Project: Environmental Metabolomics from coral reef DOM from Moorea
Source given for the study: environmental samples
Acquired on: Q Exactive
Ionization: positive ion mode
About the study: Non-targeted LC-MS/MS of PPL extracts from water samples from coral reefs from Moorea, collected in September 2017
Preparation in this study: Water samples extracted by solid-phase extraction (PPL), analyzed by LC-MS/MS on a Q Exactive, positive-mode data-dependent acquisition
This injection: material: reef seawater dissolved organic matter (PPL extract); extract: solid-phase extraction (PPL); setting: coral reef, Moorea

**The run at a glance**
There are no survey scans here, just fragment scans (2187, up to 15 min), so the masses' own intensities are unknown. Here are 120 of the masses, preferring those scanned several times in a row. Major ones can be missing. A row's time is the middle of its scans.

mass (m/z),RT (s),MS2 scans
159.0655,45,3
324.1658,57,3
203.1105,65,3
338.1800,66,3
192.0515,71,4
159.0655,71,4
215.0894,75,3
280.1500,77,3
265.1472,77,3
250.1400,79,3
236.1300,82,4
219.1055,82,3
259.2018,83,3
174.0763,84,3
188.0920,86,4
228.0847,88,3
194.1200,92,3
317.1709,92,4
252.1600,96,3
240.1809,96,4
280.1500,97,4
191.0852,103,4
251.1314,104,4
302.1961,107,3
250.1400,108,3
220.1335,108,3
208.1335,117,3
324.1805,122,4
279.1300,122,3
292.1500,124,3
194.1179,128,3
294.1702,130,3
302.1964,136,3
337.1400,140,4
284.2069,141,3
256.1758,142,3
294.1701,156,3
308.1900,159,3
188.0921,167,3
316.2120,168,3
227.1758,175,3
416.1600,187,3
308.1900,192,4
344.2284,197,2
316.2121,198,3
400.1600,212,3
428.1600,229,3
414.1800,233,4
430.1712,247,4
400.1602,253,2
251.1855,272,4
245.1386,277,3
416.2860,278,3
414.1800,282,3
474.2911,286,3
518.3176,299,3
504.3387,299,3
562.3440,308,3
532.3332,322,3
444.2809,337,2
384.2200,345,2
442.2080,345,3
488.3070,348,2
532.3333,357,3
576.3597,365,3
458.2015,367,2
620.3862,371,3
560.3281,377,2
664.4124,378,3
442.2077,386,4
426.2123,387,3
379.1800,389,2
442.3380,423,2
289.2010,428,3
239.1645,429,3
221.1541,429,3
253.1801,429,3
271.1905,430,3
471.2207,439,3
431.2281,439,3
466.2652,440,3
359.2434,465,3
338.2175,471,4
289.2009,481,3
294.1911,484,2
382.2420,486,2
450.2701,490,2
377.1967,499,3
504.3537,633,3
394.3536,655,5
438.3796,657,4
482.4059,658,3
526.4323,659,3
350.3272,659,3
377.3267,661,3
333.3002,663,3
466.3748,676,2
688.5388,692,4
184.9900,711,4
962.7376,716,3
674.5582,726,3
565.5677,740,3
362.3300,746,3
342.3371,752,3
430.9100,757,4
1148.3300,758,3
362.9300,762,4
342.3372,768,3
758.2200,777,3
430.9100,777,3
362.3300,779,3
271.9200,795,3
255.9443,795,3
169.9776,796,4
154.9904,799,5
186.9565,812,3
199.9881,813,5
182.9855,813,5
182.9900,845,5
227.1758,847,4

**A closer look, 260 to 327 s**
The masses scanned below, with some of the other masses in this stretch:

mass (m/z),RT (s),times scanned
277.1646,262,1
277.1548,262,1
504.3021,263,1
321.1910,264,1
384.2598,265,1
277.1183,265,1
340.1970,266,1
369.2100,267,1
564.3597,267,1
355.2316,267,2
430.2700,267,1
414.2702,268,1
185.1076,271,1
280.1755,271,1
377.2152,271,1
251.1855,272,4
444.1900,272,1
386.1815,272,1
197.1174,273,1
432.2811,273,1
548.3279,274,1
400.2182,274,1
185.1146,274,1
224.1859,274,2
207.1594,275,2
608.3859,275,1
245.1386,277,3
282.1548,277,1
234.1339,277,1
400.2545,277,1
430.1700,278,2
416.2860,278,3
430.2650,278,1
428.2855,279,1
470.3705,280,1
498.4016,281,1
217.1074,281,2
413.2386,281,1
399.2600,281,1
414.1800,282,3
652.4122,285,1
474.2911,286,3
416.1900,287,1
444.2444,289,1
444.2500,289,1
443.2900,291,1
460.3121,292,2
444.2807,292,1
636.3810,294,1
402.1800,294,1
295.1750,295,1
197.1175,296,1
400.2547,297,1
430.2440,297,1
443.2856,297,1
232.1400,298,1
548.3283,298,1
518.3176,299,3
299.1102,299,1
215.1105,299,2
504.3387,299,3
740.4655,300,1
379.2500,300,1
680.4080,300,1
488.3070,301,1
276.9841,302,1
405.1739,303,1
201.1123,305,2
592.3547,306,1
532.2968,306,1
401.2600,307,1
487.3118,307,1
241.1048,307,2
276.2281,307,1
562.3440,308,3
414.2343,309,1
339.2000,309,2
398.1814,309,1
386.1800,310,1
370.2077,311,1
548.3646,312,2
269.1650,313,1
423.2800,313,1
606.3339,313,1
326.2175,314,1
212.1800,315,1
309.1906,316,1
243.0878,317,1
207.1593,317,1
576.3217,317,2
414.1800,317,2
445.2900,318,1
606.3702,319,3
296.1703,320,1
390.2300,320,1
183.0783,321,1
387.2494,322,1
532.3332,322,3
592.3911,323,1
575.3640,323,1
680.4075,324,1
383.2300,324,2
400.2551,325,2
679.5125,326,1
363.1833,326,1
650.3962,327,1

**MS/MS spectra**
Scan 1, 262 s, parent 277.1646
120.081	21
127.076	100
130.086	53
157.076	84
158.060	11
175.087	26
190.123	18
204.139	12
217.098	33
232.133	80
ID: Fragments with one fitting formula: 157.076 C10H9N2+, 130.086 C6H12NO2+, 127.076 C7H11O2+, 120.081 C8H10N+.

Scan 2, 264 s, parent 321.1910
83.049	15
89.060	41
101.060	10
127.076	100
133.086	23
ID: Ion formula probably C15H29O7+. (p = 0.68).
Chance of each structure for C15H28O7 [M+H]+: CC=C(C)C(=O)OCCOCCOCCOCCOCCO 7% | CC(C)=CC(=O)OCCOCCOCCOCCOCCO 4% | 1,4,7,10,13,16-hexaoxacyclohenicosan-17-one, O=C1CCCCOCCOCCOCCOCCOCCO1 3% | something else 86%
Peaks: 133.086 C6H13O3+ | 127.076 C7H11O2+ | 101.060 C5H9O2+ | 89.060 C4H9O2+ | 83.049 C5H7O+

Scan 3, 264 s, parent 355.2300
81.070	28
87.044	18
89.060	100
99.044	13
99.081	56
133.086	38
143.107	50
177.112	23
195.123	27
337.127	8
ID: Fragments with one fitting formula: 143.107 C8H15O2+, 133.086 C6H13O3+, 99.081 C6H11O+, 99.044 C5H7O2+, 89.060 C4H9O2+, 87.044 C4H7O2+, 81.070 C6H9+.

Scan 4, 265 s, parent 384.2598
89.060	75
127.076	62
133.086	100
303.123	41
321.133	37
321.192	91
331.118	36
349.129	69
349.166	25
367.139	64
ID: Likely formula C17H34O8 ([M+NH4]+, ion C17H38NO8+). Some main peaks are unassigned, so the spectrum may be mixed.

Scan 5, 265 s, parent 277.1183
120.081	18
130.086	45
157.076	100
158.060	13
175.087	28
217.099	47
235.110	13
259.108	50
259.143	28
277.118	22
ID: Likely formula C14H16N2O4 ([M+H]+, ion C14H17N2O4+). (p = 0.77).
Peaks: 277.118 precursor | 259.108 C14H15N2O3+ (loss of H2O) | 175.087 C10H11N2O+ | 158.060 C10H8NO+ | 157.076 C10H9N2+ | 130.086 C6H12NO2+ | 120.081 C8H10N+

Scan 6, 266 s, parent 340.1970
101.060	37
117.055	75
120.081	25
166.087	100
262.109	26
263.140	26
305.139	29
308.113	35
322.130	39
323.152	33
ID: Ion formula probably C14H30NO8+. A better scan would help confirm this.

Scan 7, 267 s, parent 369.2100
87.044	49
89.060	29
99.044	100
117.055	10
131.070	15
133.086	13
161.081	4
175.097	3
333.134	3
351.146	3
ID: Candidate ion formulas, none certain: C20H33O4S+, score 0.66. Assuming C20H33O4S+: fragments: 161.081 C7H13O4+, 131.070 C6H11O3+, 117.055 C5H9O3+, 99.044 C5H7O2+, 87.044 C4H7O2+.

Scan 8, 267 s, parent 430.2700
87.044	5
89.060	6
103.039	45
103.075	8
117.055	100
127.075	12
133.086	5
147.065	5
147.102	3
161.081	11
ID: Fragments with one fitting formula: 161.081 C7H13O4+, 133.086 C6H13O3+, 127.075 C7H11O2+, 117.055 C5H9O3+, 103.075 C5H11O2+, 103.039 C4H7O3+, 89.060 C4H9O2+, 87.044 C4H7O2+. Candidate ion formulas, none certain: C24H36N3O4+, score 0.16.

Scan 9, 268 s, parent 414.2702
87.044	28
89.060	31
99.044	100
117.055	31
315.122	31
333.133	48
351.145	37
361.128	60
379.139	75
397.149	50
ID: Likely formula C18H36O9 ([M+NH4]+, ion C18H40NO9+). Some main peaks are unassigned, so the spectrum may be mixed.

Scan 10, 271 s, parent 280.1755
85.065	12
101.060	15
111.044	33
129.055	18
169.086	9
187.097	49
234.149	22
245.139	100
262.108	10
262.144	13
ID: Probably not a sample metabolite as such: magnesium adduct ion, MgC14H26NO3+. (p = 0.67)

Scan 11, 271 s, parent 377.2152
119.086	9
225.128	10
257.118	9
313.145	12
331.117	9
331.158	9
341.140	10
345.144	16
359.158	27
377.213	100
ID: Fragments with one fitting formula: 119.086 C9H11+.

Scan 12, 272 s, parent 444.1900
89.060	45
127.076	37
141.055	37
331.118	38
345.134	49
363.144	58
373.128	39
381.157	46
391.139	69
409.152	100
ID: Fragments with one fitting formula: 141.055 C7H9O3+, 127.076 C7H11O2+, 89.060 C4H9O2+.

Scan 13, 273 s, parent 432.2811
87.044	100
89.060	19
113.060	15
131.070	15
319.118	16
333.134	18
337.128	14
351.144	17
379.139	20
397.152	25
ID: [M+NH4]+ of C18H38O10; probably Nonaethylene glycol, OCCOCCOCCOCCOCCOCCOCCOCCOCCO or a near isomer. (p = 0.77).
Chance of each structure for C18H38O10 [M+NH4]+: Nonaethylene glycol, OCCOCCOCCOCCOCCOCCOCCOCCOCCO 28% | something else 72%
Peaks: 131.070 C6H11O3+ | 113.060 C6H9O2+ | 89.060 C4H9O2+ | 87.044 C4H7O2+

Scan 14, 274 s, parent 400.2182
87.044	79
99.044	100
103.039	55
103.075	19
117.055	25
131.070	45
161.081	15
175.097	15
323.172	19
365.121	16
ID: [M+NH4]+ of C16H30O10; a weak lead is O=C(O)CCOCCOCCOCCOCCOCCOCCC(=O)O or something close to it. (p = 0.50).
Chance of each structure for C16H30O10 [M+NH4]+: O=C(O)CCOCCOCCOCCOCCOCCOCCC(=O)O 14% | COC(=O)COCCOCCOCCOCCOCCOCC(=O)OC 4% | something else 82%
Peaks: 323.172 C14H27O8+ (loss of C2H7NO2) | 175.097 C8H15O4+ | 161.081 C7H13O4+ | 131.070 C6H11O3+ | 117.055 C5H9O3+ | 103.075 C5H11O2+ | 103.039 C4H7O3+ | 99.044 C5H7O2+ | 87.044 C4H7O2+

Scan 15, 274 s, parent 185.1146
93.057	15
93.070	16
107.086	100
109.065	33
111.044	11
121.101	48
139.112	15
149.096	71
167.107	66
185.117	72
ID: Fragments with one fitting formula: 111.044 C6H7O2+, 109.065 C7H9O+.

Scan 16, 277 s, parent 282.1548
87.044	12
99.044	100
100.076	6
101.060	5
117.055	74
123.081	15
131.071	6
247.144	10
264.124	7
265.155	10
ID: Likely formula C11H20O7 ([M+NH4]+, ion C11H24NO7+). (p = 0.78).
Peaks: 131.071 C6H11O3+ | 123.081 C8H11O+ | 117.055 C5H9O3+ | 101.060 C5H9O2+ | 99.044 C5H7O2+ | 87.044 C4H7O2+

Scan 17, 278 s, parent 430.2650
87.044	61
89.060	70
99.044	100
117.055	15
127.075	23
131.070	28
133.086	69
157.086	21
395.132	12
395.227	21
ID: [M+NH4]+ of C18H36O10; a weak lead is COC(=O)CCOCCOCCOCCOCCOCCOCCOCCO or something close to it. (p = 0.51).
Chance of each structure for C18H36O10 [M+NH4]+: COC(=O)CCOCCOCCOCCOCCOCCOCCOCCO 27% | something else 73%
Peaks: 395.227 C18H35O9+ (loss of H2O + NH3) | 157.086 C8H13O3+ | 133.086 C6H13O3+ | 131.070 C6H11O3+ | 127.075 C7H11O2+ | 117.055 C5H9O3+ | 99.044 C5H7O2+ | 89.060 C4H9O2+ | 87.044 C4H7O2+

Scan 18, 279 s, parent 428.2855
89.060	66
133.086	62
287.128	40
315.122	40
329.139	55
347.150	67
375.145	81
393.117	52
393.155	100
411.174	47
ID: Composition C19H42NO9+; not identified further. A better scan would help confirm this. Some main peaks are unassigned, so the spectrum may be mixed.

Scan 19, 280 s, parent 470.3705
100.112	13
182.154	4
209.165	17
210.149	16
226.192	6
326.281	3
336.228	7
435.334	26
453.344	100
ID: [M+NH4]+ of C24H44N4O4; best candidate, uncertain: O=C1CCCCC(=O)NCCCCCCNC(=O)CCCCC(=O)NCCCCCCN1. (p = 0.68). Likely class: Lactams.
Chance of each structure for C24H44N4O4 [M+NH4]+: O=C1CCCCC(=O)NCCCCCCNC(=O)CCCCC(=O)NCCCCCCN1 68% | something else 32%
Peaks: 453.344 C24H45N4O4+ (loss of NH3) | 435.334 C24H43N4O3+ (loss of H2O + NH3) | 226.192 C12H24N3O+ | 210.149 C12H20NO2+ | 209.165 C12H21N2O+ | 100.112 C6H14N+

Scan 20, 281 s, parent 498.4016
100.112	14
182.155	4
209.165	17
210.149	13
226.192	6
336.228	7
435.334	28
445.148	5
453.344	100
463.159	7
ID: Ion formula probably C25H56NO8+. The call may need more than this one scan. (p = 0.64).
Chance of each structure for C25H52O8 [M+NH4]+: CCCCCCCCCCCOCCOCCOCCOCCOCCOCCOCCO 35% | something else 65%
Peaks: 453.344 C23H49O8+ (loss of C2H7N) | 435.334 C23H47O7+ | 210.149 C12H20NO2+ | 182.155 C11H20NO+

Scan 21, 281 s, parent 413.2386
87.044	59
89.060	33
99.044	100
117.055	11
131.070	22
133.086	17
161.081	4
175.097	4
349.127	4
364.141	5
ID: Comes out with scan 17, and together they fit one molecule, C18H36O10, as [M+NH4]+ there and [M+H]+ here. [M+H]+ of C18H36O10; a weak lead is COC(=O)CCOCCOCCOCCOCCOCCOCCOCCO or something close to it. (p = 0.51).
Chance of each structure for C18H36O10 [M+H]+: COC(=O)CCOCCOCCOCCOCCOCCOCCOCCO 40% | something else 60%
Peaks: 133.086 C6H13O3+ | 131.070 C6H11O3+ | 117.055 C5H9O3+ | 99.044 C5H7O2+ | 89.060 C4H9O2+ | 87.044 C4H7O2+

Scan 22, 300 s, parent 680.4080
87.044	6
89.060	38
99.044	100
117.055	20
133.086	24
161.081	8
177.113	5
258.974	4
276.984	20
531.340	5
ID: Likely formula C29H58O16 ([M+NH4]+, ion C29H62NO16+). (p = 0.89). Likely class: Carboxylic acids and derivatives.
Chance of each structure for C29H58O16 [M+NH4]+: O=C(O)CCOCCOCCOCCOCCOCCOCCOCCOCCOCCOCCOCCOCCOCCO 23% | O=C(CCOCCOCCOCCOCCOCCOCCOCCO)OCCOCCOCCOCCOCCOCCO (in silico) 4% | COC(=O)COCCOCCOCCOCCOCCOCCOCCOCCOCCOCCOCCOCCOCCO 4% | O=C(CCOCCOCCOCCOCCOCCOCCOCCOCCOCCOCCOCCOCCO)OCCO (in silico) 3% | something else 66%
Peaks: 531.340 C24H51O12+ | 177.113 C8H17O4+ | 161.081 C7H13O4+ | 133.086 C6H13O3+ | 117.055 C5H9O3+ | 99.044 C5H7O2+ | 89.060 C4H9O2+ | 87.044 C4H7O2+

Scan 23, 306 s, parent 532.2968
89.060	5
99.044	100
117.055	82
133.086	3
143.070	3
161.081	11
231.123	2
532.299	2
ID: [M+NH4]+ of C22H42O13; a weak lead is O=C(O)CCOCCOCCOCCOCCOCCOCCOCCOCCOCCC(=O)O or something close to it. (p = 0.51). Likely class: Carboxylic acids and derivatives.
Chance of each structure for C22H42O13 [M+NH4]+: O=C(O)CCOCCOCCOCCOCCOCCOCCOCCOCCOCCC(=O)O 38% | O=C(CCOCCC(=O)OCCOCCOCCOCCO)OCCOCCOCCOCCO (in silico) 5% | something else 57%
Peaks: 532.299 precursor | 161.081 C7H13O4+ | 117.055 C5H9O3+ | 99.044 C5H7O2+ | 89.060 C4H9O2+

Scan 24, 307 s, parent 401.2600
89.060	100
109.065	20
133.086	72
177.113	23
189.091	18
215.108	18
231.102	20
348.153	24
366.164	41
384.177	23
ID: Fragments with one fitting formula: 133.086 C6H13O3+, 109.065 C7H9O+, 89.060 C4H9O2+.

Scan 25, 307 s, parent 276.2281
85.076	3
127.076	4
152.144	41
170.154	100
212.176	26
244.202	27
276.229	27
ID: Ion formula probably C13H30N3O3+. Another ion of the same compound would help confirm this. (p = 0.57).
Peaks: 276.229 precursor | 244.202 C12H26N3O2+ (loss of CH4O) | 212.176 C11H22N3O+ | 170.154 C10H20NO+ | 152.144 C10H18N+

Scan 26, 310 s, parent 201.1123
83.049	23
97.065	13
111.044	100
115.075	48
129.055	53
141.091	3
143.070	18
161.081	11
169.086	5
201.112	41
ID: Composition C10H17O4+; not identified further. (p = 1.00).
Peaks: 201.112 precursor | 169.086 C9H13O3+ (loss of CH4O) | 161.081 C7H13O4+ (loss of C3H4) | 143.070 C7H11O3+ (loss of C3H6O) | 129.055 C6H9O3+ (loss of C4H8O) | 115.075 C6H11O2+ (loss of C4H6O2) | 111.044 C6H7O2+ (loss of C4H10O2) | 97.065 C6H9O+ | 83.049 C5H7O+

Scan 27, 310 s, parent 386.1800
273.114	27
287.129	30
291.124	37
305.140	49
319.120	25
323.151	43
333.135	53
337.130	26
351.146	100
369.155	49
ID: Likely formula C18H24O8 ([M+NH4]+, ion C18H28NO8+).

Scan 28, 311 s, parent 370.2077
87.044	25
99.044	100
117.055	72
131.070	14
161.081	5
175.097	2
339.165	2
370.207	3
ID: [M+NH4]+ of C15H28O9; a weak lead is COC(=O)CCOCCOCCOCCOCCOCCC(=O)O or something close to it. (p = 0.51). Likely class: Carboxylic acids and derivatives.
Chance of each structure for C15H28O9 [M+NH4]+: COC(=O)CCOCCOCCOCCOCCOCCC(=O)O 36% | COC(=O)CCOCCOCCOCCOCCOCC(=O)OC 16% | something else 48%
Peaks: 370.207 precursor | 161.081 C7H13O4+ | 131.070 C6H11O3+ | 117.055 C5H9O3+ | 99.044 C5H7O2+ | 87.044 C4H7O2+

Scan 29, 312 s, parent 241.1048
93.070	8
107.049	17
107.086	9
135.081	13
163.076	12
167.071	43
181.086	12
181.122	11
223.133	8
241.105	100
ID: Likely formula C10H18O5 ([M+Na]+, ion C10H18NaO5+). (p = 0.87).
Peaks: 241.105 precursor | 181.086 C10H13O3+ | 167.071 C9H11O3+ | 163.076 C10H11O2+ | 135.081 C9H11O+ | 107.086 C8H11+ | 107.049 C7H7O+ | 93.070 C7H9+

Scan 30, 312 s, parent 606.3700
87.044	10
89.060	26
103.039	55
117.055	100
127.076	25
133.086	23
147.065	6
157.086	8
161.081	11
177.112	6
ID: Likely formula C26H52O14 ([M+NH4]+, ion C26H56NO14+). (p = 0.98).
Peaks: 177.112 C8H17O4+ | 161.081 C7H13O4+ | 157.086 C8H13O3+ | 147.065 C6H11O4+ | 133.086 C6H13O3+ | 127.076 C7H11O2+ | 117.055 C5H9O3+ | 103.039 C4H7O3+ | 89.060 C4H9O2+ | 87.044 C4H7O2+

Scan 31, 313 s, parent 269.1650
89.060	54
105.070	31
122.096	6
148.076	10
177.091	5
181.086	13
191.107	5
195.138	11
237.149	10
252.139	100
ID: Likely formula C17H20N2O ([M+H]+, ion C17H21N2O+). A better scan would help confirm this. (p = 0.84).
Chance of each structure for C17H20N2O [M+H]+: 2-(2-aminoethyl)-N-(2-phenylethyl)benzamide, NCCc1ccccc1C(=O)NCCc1ccccc1 29% | 2-[2-(aminomethyl)phenyl]-N-(2-phenylethyl)acetamide, NCc1ccccc1CC(=O)NCCc1ccccc1 3% | something else 68%
Peaks: 252.139 C17H18NO+ (loss of NH3) | 148.076 C9H10NO+ | 122.096 C8H12N+ | 105.070 C8H9+

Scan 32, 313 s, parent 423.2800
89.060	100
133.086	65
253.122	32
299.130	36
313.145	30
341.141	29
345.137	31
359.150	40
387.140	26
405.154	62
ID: Fragments with one fitting formula: 133.086 C6H13O3+, 89.060 C4H9O2+.

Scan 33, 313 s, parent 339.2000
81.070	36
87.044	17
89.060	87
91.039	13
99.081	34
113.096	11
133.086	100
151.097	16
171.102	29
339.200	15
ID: Fragments with one fitting formula: 171.102 C9H15O3+, 151.097 C6H15O4+, 133.086 C6H13O3+, 113.096 C7H13O+, 99.081 C6H11O+, 91.039 C3H7O3+, 89.060 C4H9O2+, 87.044 C4H7O2+, 81.070 C6H9+.

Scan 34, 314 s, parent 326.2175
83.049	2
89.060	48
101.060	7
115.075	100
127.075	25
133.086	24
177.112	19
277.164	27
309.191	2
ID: Likely formula C14H28O7 ([M+NH4]+, ion C14H32NO7+). (p = 0.99).
Peaks: 277.164 C13H25O6+ | 177.112 C8H17O4+ | 133.086 C6H13O3+ | 127.075 C7H11O2+ | 115.075 C6H11O2+ | 101.060 C5H9O2+ | 89.060 C4H9O2+

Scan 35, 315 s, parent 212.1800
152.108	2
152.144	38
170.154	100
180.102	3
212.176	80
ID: Not annotated.

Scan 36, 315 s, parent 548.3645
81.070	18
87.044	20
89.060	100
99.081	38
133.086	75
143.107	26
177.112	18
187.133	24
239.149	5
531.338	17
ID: Likely formula C24H50O12 ([M+NH4]+, ion C24H54NO12+). (p = 0.99).
Peaks: 531.338 C24H51O12+ (loss of NH3) | 239.149 C10H23O6+ | 187.133 C10H19O3+ | 177.112 C8H17O4+ | 143.107 C8H15O2+ | 133.086 C6H13O3+ | 99.081 C6H11O+ | 89.060 C4H9O2+ | 87.044 C4H7O2+ | 81.070 C6H9+

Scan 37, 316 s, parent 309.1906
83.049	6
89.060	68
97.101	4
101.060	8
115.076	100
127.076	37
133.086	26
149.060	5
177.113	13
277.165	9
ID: Comes out with scan 34, and together they fit one molecule, C14H28O7, as [M+NH4]+ there and [M+H]+ here. So this ion is probably C14H29O7+.
Peaks: 277.165 C13H25O6+ (loss of CH4O) | 177.113 C8H17O4+ | 149.060 C9H9O2+ | 133.086 C6H13O3+ | 127.076 C7H11O2+ | 115.076 C6H11O2+ | 101.060 C5H9O2+ | 97.101 C7H13+ | 89.060 C4H9O2+ | 83.049 C5H7O+

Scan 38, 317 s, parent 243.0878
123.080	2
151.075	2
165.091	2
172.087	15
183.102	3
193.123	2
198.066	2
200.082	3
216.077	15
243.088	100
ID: [M+H]+ of C12H10N4O2; probably lumichrome, Cc1cc2nc3[nH]c(=O)[nH]c(=O)c3nc2cc1C or a near isomer. (p = 0.88).
Peaks: 243.088 precursor | 216.077 C11H10N3O2+ (loss of HCN) | 200.082 C11H10N3O+ (loss of HNCO) | 198.066 C11H8N3O+ (loss of CH3NO) | 172.087 C10H10N3+ (loss of C2HNO2)

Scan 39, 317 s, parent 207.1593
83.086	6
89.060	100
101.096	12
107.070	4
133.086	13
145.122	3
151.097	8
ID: Best structure, with high confidence: Triethylene glycol monobutyl ether, CCCCOCCOCCOCCO (C10H22O4, [M+H]+). (p = 0.98). Likely class: Organooxygen compounds.
Chance of each structure for C10H22O4 [M+H]+: Triethylene glycol monobutyl ether, CCCCOCCOCCOCCO 98% | something else 2%
Peaks: 151.097 C6H15O4+ from *OCCOCCOCCO | 133.086 C6H13O3+ from *CCOCCOCCO | 107.070 C4H11O3+ from *OCCOCCO | 101.096 C6H13O+ from *CCOCCCC | 89.060 C4H9O2+ from *CCOCCO | 83.086 C6H11+

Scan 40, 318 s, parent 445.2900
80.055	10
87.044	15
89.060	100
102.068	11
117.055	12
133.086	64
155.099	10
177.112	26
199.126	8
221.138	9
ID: Fragments with one fitting formula: 133.086 C6H13O3+, 117.055 C5H9O3+, 89.060 C4H9O2+, 87.044 C4H7O2+.

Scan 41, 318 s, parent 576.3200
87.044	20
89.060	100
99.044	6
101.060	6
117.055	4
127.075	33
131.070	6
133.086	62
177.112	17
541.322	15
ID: Fragments with one fitting formula: 133.086 C6H13O3+, 131.070 C6H11O3+, 127.075 C7H11O2+, 101.060 C5H9O2+, 99.044 C5H7O2+, 89.060 C4H9O2+, 87.044 C4H7O2+.

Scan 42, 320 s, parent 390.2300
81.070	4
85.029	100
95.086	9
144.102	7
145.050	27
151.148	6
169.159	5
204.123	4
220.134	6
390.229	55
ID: Ion formula probably C22H32NO5+. (p = 0.75).
Peaks: 390.229 precursor | 220.134 C13H18NO2+ | 204.123 C9H18NO4+ | 169.159 C11H21O+ | 151.148 C11H19+ | 145.050 C6H9O4+ | 144.102 C7H14NO2+ | 95.086 C7H11+ | 85.029 C4H5O2+ | 81.070 C6H9+

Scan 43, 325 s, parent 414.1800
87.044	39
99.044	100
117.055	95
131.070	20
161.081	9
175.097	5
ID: Likely metal adduct ion. A better scan would help confirm this. (p = 0.73)

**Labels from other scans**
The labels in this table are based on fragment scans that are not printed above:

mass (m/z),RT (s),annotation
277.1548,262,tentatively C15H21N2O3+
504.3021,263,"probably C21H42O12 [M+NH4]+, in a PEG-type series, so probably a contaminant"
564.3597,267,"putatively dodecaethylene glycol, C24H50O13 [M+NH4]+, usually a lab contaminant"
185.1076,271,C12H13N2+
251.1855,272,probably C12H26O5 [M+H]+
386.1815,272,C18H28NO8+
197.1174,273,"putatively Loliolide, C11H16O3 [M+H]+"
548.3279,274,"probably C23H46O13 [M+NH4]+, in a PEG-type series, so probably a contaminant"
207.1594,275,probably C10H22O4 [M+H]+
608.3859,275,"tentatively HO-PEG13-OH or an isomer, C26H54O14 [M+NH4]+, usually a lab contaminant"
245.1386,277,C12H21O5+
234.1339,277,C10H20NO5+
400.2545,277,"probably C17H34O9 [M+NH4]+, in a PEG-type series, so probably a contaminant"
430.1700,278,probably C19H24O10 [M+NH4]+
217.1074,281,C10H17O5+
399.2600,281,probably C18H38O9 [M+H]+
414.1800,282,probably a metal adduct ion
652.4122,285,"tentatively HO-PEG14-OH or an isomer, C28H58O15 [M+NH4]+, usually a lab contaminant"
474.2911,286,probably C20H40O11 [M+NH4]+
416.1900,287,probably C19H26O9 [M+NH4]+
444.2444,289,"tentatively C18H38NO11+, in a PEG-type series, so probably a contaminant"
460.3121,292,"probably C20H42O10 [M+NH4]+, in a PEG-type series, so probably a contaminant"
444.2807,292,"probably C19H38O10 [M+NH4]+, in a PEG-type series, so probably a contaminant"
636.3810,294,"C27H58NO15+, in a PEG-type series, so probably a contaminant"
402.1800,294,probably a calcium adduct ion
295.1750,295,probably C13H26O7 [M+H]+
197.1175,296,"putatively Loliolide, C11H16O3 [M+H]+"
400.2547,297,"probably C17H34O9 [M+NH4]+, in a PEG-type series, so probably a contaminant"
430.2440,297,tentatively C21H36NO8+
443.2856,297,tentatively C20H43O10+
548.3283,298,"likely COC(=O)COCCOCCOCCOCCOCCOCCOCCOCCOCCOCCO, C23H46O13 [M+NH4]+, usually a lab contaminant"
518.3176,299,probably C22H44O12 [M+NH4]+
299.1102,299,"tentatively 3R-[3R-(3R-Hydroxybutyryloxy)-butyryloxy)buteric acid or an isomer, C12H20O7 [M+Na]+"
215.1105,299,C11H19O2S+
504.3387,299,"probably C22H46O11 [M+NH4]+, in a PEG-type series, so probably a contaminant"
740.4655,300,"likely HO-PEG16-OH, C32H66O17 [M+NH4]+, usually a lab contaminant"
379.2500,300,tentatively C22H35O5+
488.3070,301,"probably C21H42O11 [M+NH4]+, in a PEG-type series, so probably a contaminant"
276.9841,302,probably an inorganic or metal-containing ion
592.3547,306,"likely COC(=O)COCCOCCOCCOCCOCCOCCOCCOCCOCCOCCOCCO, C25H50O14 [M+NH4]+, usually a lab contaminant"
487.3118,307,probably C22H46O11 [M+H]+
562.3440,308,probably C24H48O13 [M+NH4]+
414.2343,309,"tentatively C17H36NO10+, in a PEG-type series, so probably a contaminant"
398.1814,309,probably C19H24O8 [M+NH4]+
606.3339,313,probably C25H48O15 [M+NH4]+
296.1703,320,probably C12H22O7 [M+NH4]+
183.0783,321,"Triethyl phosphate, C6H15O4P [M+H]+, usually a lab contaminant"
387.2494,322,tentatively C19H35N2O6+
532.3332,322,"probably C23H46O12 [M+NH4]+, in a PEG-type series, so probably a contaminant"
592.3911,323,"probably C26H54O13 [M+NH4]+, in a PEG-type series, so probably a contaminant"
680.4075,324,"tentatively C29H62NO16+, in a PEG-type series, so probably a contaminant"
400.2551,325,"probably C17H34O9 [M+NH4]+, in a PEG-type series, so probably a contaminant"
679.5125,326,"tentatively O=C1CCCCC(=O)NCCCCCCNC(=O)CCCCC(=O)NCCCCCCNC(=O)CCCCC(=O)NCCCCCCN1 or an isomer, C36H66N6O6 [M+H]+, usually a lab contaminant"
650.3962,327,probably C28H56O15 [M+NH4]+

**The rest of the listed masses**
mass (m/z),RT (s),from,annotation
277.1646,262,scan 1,unlabelled
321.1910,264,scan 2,tentatively C15H29O7+
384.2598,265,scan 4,probably C17H34O8 [M+NH4]+ (the spectrum may be mixed)
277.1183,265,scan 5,probably C14H16N2O4 [M+H]+
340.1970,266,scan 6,tentatively C14H30NO8+
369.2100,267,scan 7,unlabelled
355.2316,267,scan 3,unlabelled
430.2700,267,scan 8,unlabelled
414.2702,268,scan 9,"probably C18H36O9 [M+NH4]+ (the spectrum may be mixed), in a PEG-type series, so probably a contaminant"
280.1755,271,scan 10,probably a magnesium adduct ion
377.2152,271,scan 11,unlabelled
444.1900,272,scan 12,unlabelled
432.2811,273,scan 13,"likely Nonaethylene glycol or an isomer, C18H38O10 [M+NH4]+, usually a lab contaminant"
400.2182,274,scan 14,"tentatively O=C(O)CCOCCOCCOCCOCCOCCOCCC(=O)O or an isomer, C16H30O10 [M+NH4]+, usually a lab contaminant"
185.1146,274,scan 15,unlabelled
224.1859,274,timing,probably [M+NH4]+ of the molecule that gives 207.1594 (C10H22O4)
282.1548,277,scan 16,"probably C11H20O7 [M+NH4]+, in a PEG-type series, so probably a contaminant"
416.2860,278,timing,probably [M+NH4]+ of the molecule that gives 399.2600 (C18H38O9)
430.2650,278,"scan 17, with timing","probably [M+NH4]+ of the molecule that gives 413.2386 (tentatively COC(=O)CCOCCOCCOCCOCCOCCOCCOCCO or an isomer), usually a lab contaminant"
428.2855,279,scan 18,probably C19H42NO9+ (the spectrum may be mixed)
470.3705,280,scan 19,"tentatively O=C1CCCCC(=O)NCCCCCCNC(=O)CCCCC(=O)NCCCCCCN1, C24H44N4O4 [M+NH4]+, usually a lab contaminant"
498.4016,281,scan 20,tentatively C25H56NO8+
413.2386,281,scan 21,"tentatively COC(=O)CCOCCOCCOCCOCCOCCOCCOCCO or an isomer, C18H36O10 [M+H]+, usually a lab contaminant"
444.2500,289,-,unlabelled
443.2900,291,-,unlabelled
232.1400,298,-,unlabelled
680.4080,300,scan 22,"probably C29H58O16 [M+NH4]+, in a PEG-type series, so probably a contaminant"
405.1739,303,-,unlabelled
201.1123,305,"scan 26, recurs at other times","C10H17O4+ (perhaps background, or a peak's tail)"
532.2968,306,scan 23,"tentatively O=C(O)CCOCCOCCOCCOCCOCCOCCOCCOCCOCCC(=O)O or an isomer, C22H42O13 [M+NH4]+, usually a lab contaminant"
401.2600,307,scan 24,unlabelled
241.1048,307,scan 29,probably C10H18O5 [M+Na]+
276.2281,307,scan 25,tentatively C13H30N3O3+
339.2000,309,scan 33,unlabelled
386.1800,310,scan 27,probably C18H24O8 [M+NH4]+
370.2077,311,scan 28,"tentatively COC(=O)CCOCCOCCOCCOCCOCCC(=O)O or an isomer, C15H28O9 [M+NH4]+, usually a lab contaminant"
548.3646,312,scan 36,"probably C24H50O12 [M+NH4]+, in a PEG-type series, so probably a contaminant"
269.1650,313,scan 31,probably C17H20N2O [M+H]+
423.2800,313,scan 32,unlabelled
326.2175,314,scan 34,"probably C14H28O7 [M+NH4]+, in a PEG-type series, so probably a contaminant"
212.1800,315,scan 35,unlabelled
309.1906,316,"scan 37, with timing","probably [M+H]+ of the molecule that gives 326.2175 (C14H28O7), in a PEG-type series, so probably a contaminant"
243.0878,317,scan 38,"likely lumichrome or an isomer, C12H10N4O2 [M+H]+"
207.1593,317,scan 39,"Triethylene glycol monobutyl ether, C10H22O4 [M+H]+, usually a lab contaminant"
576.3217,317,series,"probably a PEG-type polymer or detergent, in a series with steps of C2H4O"
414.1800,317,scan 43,probably a metal adduct ion
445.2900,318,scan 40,unlabelled
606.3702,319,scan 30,probably C26H52O14 [M+NH4]+
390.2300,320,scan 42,tentatively C22H32NO5+
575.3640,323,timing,"probably [M+H]+ of the molecule that gives 592.3911 (C26H54O13), in a PEG-type series, so probably a contaminant"
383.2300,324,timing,"probably [M+H]+ of the molecule that gives 400.2551 (C17H34O9), in a PEG-type series, so probably a contaminant"
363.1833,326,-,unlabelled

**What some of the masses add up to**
- At 275 s, 2 masses probably come from one molecule, C10H22O4: 207.1594 [M+H]+ and 224.1859 [M+NH4]+.
- At 281 s, 2 masses probably come from one molecule, tentatively COC(=O)CCOCCOCCOCCOCCOCCOCCOCCO or an isomer (C18H36O10), usually a lab contaminant: 413.2386 [M+H]+ and 430.2650 [M+NH4]+.
- At 281 s, 2 masses probably come from one molecule, C18H38O9: 399.2600 [M+H]+ and 416.2860 [M+NH4]+.
- At 314 s, 2 masses probably come from one molecule, C14H28O7, in a PEG-type series, so probably a contaminant: 326.2175 [M+NH4]+ and 309.1906 [M+H]+.
- At 323 s, 2 masses probably come from one molecule, C26H54O13, in a PEG-type series, so probably a contaminant: 592.3911 [M+NH4]+ and 575.3640 [M+H]+.
- At 325 s, 2 masses probably come from one molecule, C17H34O9, in a PEG-type series, so probably a contaminant: 400.2551 [M+NH4]+ and 383.2300 [M+H]+.